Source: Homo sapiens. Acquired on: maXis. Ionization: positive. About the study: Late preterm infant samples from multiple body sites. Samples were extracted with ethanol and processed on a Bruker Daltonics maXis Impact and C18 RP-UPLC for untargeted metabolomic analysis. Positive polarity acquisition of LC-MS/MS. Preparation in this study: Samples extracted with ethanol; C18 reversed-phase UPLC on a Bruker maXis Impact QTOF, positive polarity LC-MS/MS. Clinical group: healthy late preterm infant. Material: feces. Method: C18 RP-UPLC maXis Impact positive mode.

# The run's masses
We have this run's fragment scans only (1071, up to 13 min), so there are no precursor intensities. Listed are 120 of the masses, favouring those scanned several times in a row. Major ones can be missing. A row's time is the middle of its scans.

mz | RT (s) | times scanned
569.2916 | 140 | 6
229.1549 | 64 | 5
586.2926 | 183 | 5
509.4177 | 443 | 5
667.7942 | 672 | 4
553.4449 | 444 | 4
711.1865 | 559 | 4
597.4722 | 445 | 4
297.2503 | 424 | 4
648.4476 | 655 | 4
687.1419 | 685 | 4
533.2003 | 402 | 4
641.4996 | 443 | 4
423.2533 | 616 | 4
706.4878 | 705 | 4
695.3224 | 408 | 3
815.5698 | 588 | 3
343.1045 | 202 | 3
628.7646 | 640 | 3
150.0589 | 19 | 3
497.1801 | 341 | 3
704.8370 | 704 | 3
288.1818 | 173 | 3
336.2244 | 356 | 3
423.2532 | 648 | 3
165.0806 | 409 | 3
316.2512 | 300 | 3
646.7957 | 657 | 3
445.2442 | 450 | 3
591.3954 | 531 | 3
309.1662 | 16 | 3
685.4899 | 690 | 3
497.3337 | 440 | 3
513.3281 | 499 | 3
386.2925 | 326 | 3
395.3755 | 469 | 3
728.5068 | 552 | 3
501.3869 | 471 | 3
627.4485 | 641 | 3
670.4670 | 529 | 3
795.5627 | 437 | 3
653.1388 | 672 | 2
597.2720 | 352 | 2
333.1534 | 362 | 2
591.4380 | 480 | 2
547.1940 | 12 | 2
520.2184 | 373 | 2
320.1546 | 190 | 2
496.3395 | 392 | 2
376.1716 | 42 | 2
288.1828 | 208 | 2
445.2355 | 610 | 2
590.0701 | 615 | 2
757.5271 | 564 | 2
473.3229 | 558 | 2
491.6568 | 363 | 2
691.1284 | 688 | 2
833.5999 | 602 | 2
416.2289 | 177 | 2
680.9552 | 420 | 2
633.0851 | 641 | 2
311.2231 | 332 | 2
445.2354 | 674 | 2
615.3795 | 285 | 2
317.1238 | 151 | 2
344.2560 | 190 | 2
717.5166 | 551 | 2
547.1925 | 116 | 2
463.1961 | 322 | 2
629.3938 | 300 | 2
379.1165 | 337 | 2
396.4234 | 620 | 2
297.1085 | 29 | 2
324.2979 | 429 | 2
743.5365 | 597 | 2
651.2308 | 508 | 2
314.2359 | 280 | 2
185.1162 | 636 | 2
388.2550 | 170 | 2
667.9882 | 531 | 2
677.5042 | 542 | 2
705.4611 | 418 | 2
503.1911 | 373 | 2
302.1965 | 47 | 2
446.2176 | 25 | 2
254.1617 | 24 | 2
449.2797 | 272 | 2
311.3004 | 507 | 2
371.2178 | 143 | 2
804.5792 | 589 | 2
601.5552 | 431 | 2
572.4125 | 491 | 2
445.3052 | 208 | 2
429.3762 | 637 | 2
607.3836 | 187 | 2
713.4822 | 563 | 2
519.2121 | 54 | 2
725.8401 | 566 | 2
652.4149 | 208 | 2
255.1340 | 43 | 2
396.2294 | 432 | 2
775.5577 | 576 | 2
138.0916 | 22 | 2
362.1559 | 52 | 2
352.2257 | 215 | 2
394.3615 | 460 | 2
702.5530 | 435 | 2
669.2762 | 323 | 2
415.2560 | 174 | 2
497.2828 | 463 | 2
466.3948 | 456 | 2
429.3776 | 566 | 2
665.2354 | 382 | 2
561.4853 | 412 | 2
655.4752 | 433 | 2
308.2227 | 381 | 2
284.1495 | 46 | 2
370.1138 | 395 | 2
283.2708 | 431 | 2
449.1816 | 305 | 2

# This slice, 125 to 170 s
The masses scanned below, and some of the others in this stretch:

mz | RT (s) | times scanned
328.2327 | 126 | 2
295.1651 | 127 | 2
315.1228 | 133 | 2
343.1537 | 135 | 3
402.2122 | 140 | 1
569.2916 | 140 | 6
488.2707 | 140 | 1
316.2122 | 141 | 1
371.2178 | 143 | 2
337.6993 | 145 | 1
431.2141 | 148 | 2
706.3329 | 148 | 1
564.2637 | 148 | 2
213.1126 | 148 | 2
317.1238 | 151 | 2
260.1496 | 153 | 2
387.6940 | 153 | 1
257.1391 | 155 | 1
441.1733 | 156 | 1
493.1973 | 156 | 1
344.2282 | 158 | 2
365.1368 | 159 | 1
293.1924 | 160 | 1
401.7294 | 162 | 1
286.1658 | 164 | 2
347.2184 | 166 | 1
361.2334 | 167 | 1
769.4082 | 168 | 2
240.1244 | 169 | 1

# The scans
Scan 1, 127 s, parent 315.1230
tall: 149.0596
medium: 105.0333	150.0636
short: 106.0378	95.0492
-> Tentatively Diethylene glycol dibenzoate, O=C(OCCOCCOC(=O)c1ccccc1)c1ccccc1 (C18H18O5, [M+H]+).
Fragment ions: 105.0333 = C7H5O+; 149.0596 = C9H9O2+
Candidates for C18H18O5 [M+H]+, with the chance of each: Diethylene glycol dibenzoate, O=C(OCCOCCOC(=O)c1ccccc1)c1ccccc1, p=0.56; none of these, p=0.44

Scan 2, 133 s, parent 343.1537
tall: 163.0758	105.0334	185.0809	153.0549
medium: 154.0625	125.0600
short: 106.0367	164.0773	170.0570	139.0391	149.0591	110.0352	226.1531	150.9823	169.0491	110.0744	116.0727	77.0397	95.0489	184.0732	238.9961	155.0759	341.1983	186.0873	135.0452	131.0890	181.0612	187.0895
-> [M+H]+ of C20H22O5; probably Di(propylene glycol) dibenzoate, CC(COCC(C)OC(=O)c1ccccc1)OC(=O)c1ccccc1 or a near isomer. Likely class: Benzene and substituted derivatives.
Fragment ions: 105.0334 = C7H5O+; 125.0600 = C7H9O2+; 139.0391 = C7H7O3+; 153.0549 = C8H9O3+; 163.0758 = C10H11O2+; 185.0809 = C9H13O4+
Candidates for C20H22O5 [M+H]+, with the chance of each: Di(propylene glycol) dibenzoate, CC(COCC(C)OC(=O)c1ccccc1)OC(=O)c1ccccc1, p=0.39; 2-(2-benzoyloxypropoxy)propyl benzoate, CC(COC(=O)c1ccccc1)OCC(C)OC(=O)c1ccccc1, p=0.17; 3-(3-benzoyloxypropoxy)propyl benzoate, O=C(OCCCOCCCOC(=O)c1ccccc1)c1ccccc1, p=0.09; 2-(1-benzoyloxypropan-2-yloxy)propyl benzoate, CC(COC(=O)c1ccccc1)OC(C)COC(=O)c1ccccc1, p=0.04; none of these, p=0.31

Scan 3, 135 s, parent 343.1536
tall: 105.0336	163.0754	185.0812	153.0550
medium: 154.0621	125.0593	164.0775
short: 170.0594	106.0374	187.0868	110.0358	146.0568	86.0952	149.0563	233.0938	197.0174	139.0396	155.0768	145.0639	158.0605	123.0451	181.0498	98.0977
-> [M+H]+ of C20H22O5; probably Di(propylene glycol) dibenzoate, CC(COCC(C)OC(=O)c1ccccc1)OC(=O)c1ccccc1 or a near isomer. Likely class: Benzene and substituted derivatives.
Fragment ions: 105.0336 = C7H5O+; 125.0593 = C7H9O2+; 153.0550 = C8H9O3+; 163.0754 = C10H11O2+; 185.0812 = C9H13O4+
Candidates for C20H22O5 [M+H]+, with the chance of each: Di(propylene glycol) dibenzoate, CC(COCC(C)OC(=O)c1ccccc1)OC(=O)c1ccccc1, p=0.39; 2-(2-benzoyloxypropoxy)propyl benzoate, CC(COC(=O)c1ccccc1)OCC(C)OC(=O)c1ccccc1, p=0.17; 3-(3-benzoyloxypropoxy)propyl benzoate, O=C(OCCCOCCCOC(=O)c1ccccc1)c1ccccc1, p=0.09; 2-(1-benzoyloxypropan-2-yloxy)propyl benzoate, CC(COC(=O)c1ccccc1)OC(C)COC(=O)c1ccccc1, p=0.04; none of these, p=0.31

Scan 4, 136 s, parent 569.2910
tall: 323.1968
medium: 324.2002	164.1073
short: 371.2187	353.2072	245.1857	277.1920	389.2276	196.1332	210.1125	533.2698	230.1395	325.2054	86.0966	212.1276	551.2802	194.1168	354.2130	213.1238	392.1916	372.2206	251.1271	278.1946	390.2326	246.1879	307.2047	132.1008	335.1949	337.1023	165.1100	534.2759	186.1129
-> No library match. Ranked ion formulas (unconfirmed): C24H45N2O13+, score 0.17.

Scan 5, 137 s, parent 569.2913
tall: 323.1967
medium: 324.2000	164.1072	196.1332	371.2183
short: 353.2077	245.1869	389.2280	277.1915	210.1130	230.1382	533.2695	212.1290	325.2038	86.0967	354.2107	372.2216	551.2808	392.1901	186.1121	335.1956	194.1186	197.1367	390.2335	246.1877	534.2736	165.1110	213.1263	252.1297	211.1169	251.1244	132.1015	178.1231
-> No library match. Ranked ion formulas (unconfirmed): C24H45N2O13+, score 0.17.

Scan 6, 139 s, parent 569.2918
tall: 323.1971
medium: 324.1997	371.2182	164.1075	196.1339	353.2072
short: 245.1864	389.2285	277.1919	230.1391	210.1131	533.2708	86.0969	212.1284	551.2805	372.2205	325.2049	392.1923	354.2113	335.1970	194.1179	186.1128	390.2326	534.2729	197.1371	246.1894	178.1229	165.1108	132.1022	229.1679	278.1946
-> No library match. Ranked ion formulas (unconfirmed): C24H45N2O13+, score 0.17.

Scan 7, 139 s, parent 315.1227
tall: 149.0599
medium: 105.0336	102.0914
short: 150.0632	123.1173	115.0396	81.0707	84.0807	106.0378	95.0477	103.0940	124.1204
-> Tentatively Diethylene glycol dibenzoate, O=C(OCCOCCOC(=O)c1ccccc1)c1ccccc1 (C18H18O5, [M+H]+).
Fragment ions: 105.0336 = C7H5O+; 149.0599 = C9H9O2+
Candidates for C18H18O5 [M+H]+, with the chance of each: Diethylene glycol dibenzoate, O=C(OCCOCCOC(=O)c1ccccc1)c1ccccc1, p=0.55; none of these, p=0.45

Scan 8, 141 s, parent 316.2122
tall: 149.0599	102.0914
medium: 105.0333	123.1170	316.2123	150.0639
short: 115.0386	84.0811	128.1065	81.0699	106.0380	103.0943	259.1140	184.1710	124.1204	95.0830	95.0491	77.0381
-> C16H30NO5+; most likely C16H29NO5 as [M+H]+. No structure assigned. A better scan would help confirm this.
Fragment ions: 81.0699 = C6H9+; 84.0811 = C5H10N+; 102.0914 = C5H12NO+; 105.0333 = C7H5O+; 115.0386 = C5H7O3+; 123.1170 = C9H15+; 128.1065 = C7H14NO+; 149.0599 = C9H9O2+; 316.2123 = C16H30NO5+ precursor
Candidates for C16H29NO5 [M+H]+, with the chance of each: COC(=O)CCC(=O)OCCN1C(C)(C)CC(O)CC1(C)C, p=0.09; CC1(C)CC(OC(=O)CCCC(=O)O)CC(C)(C)N1CCO (in silico), p=0.03; none of these, p=0.88

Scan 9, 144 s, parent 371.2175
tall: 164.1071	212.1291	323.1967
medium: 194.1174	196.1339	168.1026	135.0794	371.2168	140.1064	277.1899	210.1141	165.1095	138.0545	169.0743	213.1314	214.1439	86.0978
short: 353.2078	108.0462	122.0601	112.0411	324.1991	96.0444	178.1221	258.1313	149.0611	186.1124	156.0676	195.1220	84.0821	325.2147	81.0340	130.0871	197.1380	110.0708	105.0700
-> Ion formula probably C18H31N2O6+.
Fragment ions: 81.0340 = C5H5O+; 84.0821 = C5H10N+; 86.0978 = C5H12N+; 96.0444 = C5H6NO+; 105.0700 = C8H9+; 108.0462 = C6H6NO+; 112.0411 = C5H6NO2+; 122.0601 = C7H8NO+; 130.0871 = C6H12NO2+; 135.0794 = C9H11O+; 138.0545 = C7H8NO2+; 140.1064 = C8H14NO+; 149.0611 = C9H9O2+; 164.1071 = C10H14NO+; 168.1026 = C9H14NO2+; 178.1221 = C11H16NO+; 186.1124 = C9H16NO3+; 194.1174 = C11H16NO2+; 196.1339 = C11H18NO2+; 210.1141 = C11H16NO3+; 212.1291 = C11H18NO3+; 214.1439 = C11H20NO3+; 258.1313 = C12H20NO5+; 277.1899 = C16H25N2O2+; 323.1967 = C17H27N2O4+; 325.2147 = C17H29N2O4+; 353.2078 = C18H29N2O5+; 371.2168 = C18H31N2O6+ precursor

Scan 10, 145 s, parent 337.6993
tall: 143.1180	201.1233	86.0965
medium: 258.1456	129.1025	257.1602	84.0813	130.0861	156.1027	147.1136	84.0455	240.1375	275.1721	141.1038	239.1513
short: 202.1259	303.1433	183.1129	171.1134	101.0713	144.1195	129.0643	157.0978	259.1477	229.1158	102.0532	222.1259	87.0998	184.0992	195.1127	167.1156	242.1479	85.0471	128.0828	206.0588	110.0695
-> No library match. No confident formula. Low-mass fragments fit 101.0713 C4H9N2O+, 86.0965 C5H12N+, 84.0813 C5H10N+, 84.0455 C4H6NO+. Possible markers: 86.0965 (leucine or isoleucine immonium), 84.0813 (lysine or pipecolate immonium).

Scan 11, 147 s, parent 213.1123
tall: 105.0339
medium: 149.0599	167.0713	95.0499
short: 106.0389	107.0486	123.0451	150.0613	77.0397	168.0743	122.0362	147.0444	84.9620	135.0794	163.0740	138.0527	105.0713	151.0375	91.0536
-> C11H17O4+; most likely C11H16O4 as [M+H]+. No structure assigned.
Fragment ions: 77.0397 = C6H5+; 95.0499 = C6H7O+; 105.0339 = C7H5O+; 107.0486 = C7H7O+; 123.0451 = C7H7O2+; 149.0599 = C9H9O2+; 167.0713 = C9H11O3+
Candidates for C11H16O4 [M+H]+, with the chance of each: 4-(3-hydroxypropyl)-2,6-dimethoxyphenol, COc1cc(CCCO)cc(OC)c1O, p=0.11; 2-[2-hydroxyethoxy(phenyl)methoxy]ethanol, OCCOC(OCCO)c1ccccc1, p=0.04; none of these, p=0.85

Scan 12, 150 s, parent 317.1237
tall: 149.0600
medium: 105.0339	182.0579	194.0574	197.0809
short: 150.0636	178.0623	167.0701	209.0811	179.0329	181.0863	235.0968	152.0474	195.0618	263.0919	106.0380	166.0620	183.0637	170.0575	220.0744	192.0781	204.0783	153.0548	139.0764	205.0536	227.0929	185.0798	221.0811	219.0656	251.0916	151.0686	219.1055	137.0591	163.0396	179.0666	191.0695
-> Ion formula probably C14H21O8+. This spectrum alone may not be enough to confirm it.
Fragment ions: 105.0339 = C7H5O+; 149.0600 = C9H9O2+; 167.0701 = C9H11O3+; 181.0863 = C10H13O3+; 197.0809 = C10H13O4+; 209.0811 = C11H13O4+

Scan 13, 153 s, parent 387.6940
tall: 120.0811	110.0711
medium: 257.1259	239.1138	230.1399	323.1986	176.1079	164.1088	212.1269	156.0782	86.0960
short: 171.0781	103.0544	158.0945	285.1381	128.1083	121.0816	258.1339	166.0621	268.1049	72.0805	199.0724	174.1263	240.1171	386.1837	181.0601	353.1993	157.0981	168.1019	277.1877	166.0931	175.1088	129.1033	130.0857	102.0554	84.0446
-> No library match. No confident formula. Low-mass fragments fit 86.0960 C5H12N+, 72.0805 C4H10N+.

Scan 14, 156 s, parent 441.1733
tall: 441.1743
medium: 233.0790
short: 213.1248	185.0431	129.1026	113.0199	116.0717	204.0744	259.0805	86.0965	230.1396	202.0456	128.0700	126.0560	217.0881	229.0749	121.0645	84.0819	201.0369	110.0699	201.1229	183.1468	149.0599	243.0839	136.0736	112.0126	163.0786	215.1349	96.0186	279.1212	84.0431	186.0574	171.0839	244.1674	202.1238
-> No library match. No confident formula. Mass differences fit C6H10O5 to 279.1212. Low-mass fragments fit 116.0717 C5H10NO2+, 86.0965 C5H12N+, 84.0819 C5H10N+. Possible markers: 86.0965 (leucine or isoleucine immonium), 84.0819 (lysine or pipecolate immonium).

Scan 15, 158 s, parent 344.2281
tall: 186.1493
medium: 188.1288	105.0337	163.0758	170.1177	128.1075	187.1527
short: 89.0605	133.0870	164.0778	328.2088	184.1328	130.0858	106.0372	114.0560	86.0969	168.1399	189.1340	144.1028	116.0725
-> Ion formula probably C14H34NO8+. Likely class: Organooxygen compounds.
Fragment ions: 89.0605 = C4H9O2+; 105.0337 = C7H5O+; 133.0870 = C6H13O3+; 163.0758 = C10H11O2+; 170.1177 = C9H16NO2+; 186.1493 = C10H20NO2+; 188.1288 = C9H18NO3+

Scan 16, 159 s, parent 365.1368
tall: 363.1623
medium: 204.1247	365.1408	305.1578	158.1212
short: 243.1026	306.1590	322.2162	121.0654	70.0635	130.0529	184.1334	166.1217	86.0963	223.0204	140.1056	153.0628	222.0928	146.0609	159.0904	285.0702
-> Ion formula probably C20H22NaO5+. Another ion of the same compound would help confirm this. Some main peaks are unassigned, so the spectrum may be mixed.

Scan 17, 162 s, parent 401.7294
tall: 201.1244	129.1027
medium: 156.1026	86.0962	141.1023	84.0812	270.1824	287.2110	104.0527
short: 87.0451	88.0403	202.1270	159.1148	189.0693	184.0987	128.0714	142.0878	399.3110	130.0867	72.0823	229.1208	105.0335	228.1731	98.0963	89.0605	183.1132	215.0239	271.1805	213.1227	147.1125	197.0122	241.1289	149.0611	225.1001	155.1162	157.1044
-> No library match. No confident formula. Low-mass fragments fit 142.0878 C7H12NO2+, 98.0963 C6H12N+, 88.0403 C3H6NO2+, 87.0451 C4H7O2+, 86.0962 C5H12N+, 84.0812 C5H10N+, 72.0823 C4H10N+. Possible markers: 86.0962 (leucine or isoleucine immonium), 84.0812 (lysine or pipecolate immonium).

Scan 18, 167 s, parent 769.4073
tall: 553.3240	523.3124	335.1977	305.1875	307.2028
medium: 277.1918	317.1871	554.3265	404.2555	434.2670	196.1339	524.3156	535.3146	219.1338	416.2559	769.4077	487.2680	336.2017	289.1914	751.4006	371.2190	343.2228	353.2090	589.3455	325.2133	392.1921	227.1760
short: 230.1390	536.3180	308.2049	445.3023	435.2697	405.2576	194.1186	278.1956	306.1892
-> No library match. No confident formula. Mass differences fit H2O to 751.4006, C6H12O6 to 589.3455.

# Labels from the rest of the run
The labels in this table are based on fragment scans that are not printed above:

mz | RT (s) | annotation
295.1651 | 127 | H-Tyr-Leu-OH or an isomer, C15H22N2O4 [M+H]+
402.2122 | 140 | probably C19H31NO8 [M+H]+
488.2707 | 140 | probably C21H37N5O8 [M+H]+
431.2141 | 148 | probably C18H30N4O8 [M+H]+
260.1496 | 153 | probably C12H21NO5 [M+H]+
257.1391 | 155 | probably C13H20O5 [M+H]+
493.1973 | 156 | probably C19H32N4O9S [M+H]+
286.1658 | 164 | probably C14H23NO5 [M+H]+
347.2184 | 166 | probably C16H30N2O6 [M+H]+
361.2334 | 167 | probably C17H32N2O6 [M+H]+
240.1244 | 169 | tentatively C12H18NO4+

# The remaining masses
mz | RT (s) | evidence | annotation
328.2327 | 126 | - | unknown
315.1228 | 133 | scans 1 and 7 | tentatively Diethylene glycol dibenzoate, C18H18O5 [M+H]+, usually a lab contaminant
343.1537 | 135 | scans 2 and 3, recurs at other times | likely Di(propylene glycol) dibenzoate or an isomer, C20H22O5 [M+H]+, usually a lab contaminant (perhaps background, or a peak's tail)
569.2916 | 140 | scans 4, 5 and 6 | unknown
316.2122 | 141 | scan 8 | probably C16H29NO5 [M+H]+
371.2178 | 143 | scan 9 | tentatively C18H31N2O6+
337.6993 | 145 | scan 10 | unknown
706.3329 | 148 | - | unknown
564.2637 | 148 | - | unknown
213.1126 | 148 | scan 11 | probably C11H16O4 [M+H]+
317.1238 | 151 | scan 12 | tentatively C14H21O8+
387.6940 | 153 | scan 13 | unknown
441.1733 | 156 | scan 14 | unknown
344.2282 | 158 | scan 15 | tentatively C14H34NO8+
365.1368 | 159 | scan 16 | tentatively C20H22NaO5+ (the spectrum may be mixed)
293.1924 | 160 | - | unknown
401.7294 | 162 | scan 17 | unknown
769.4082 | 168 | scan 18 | unknown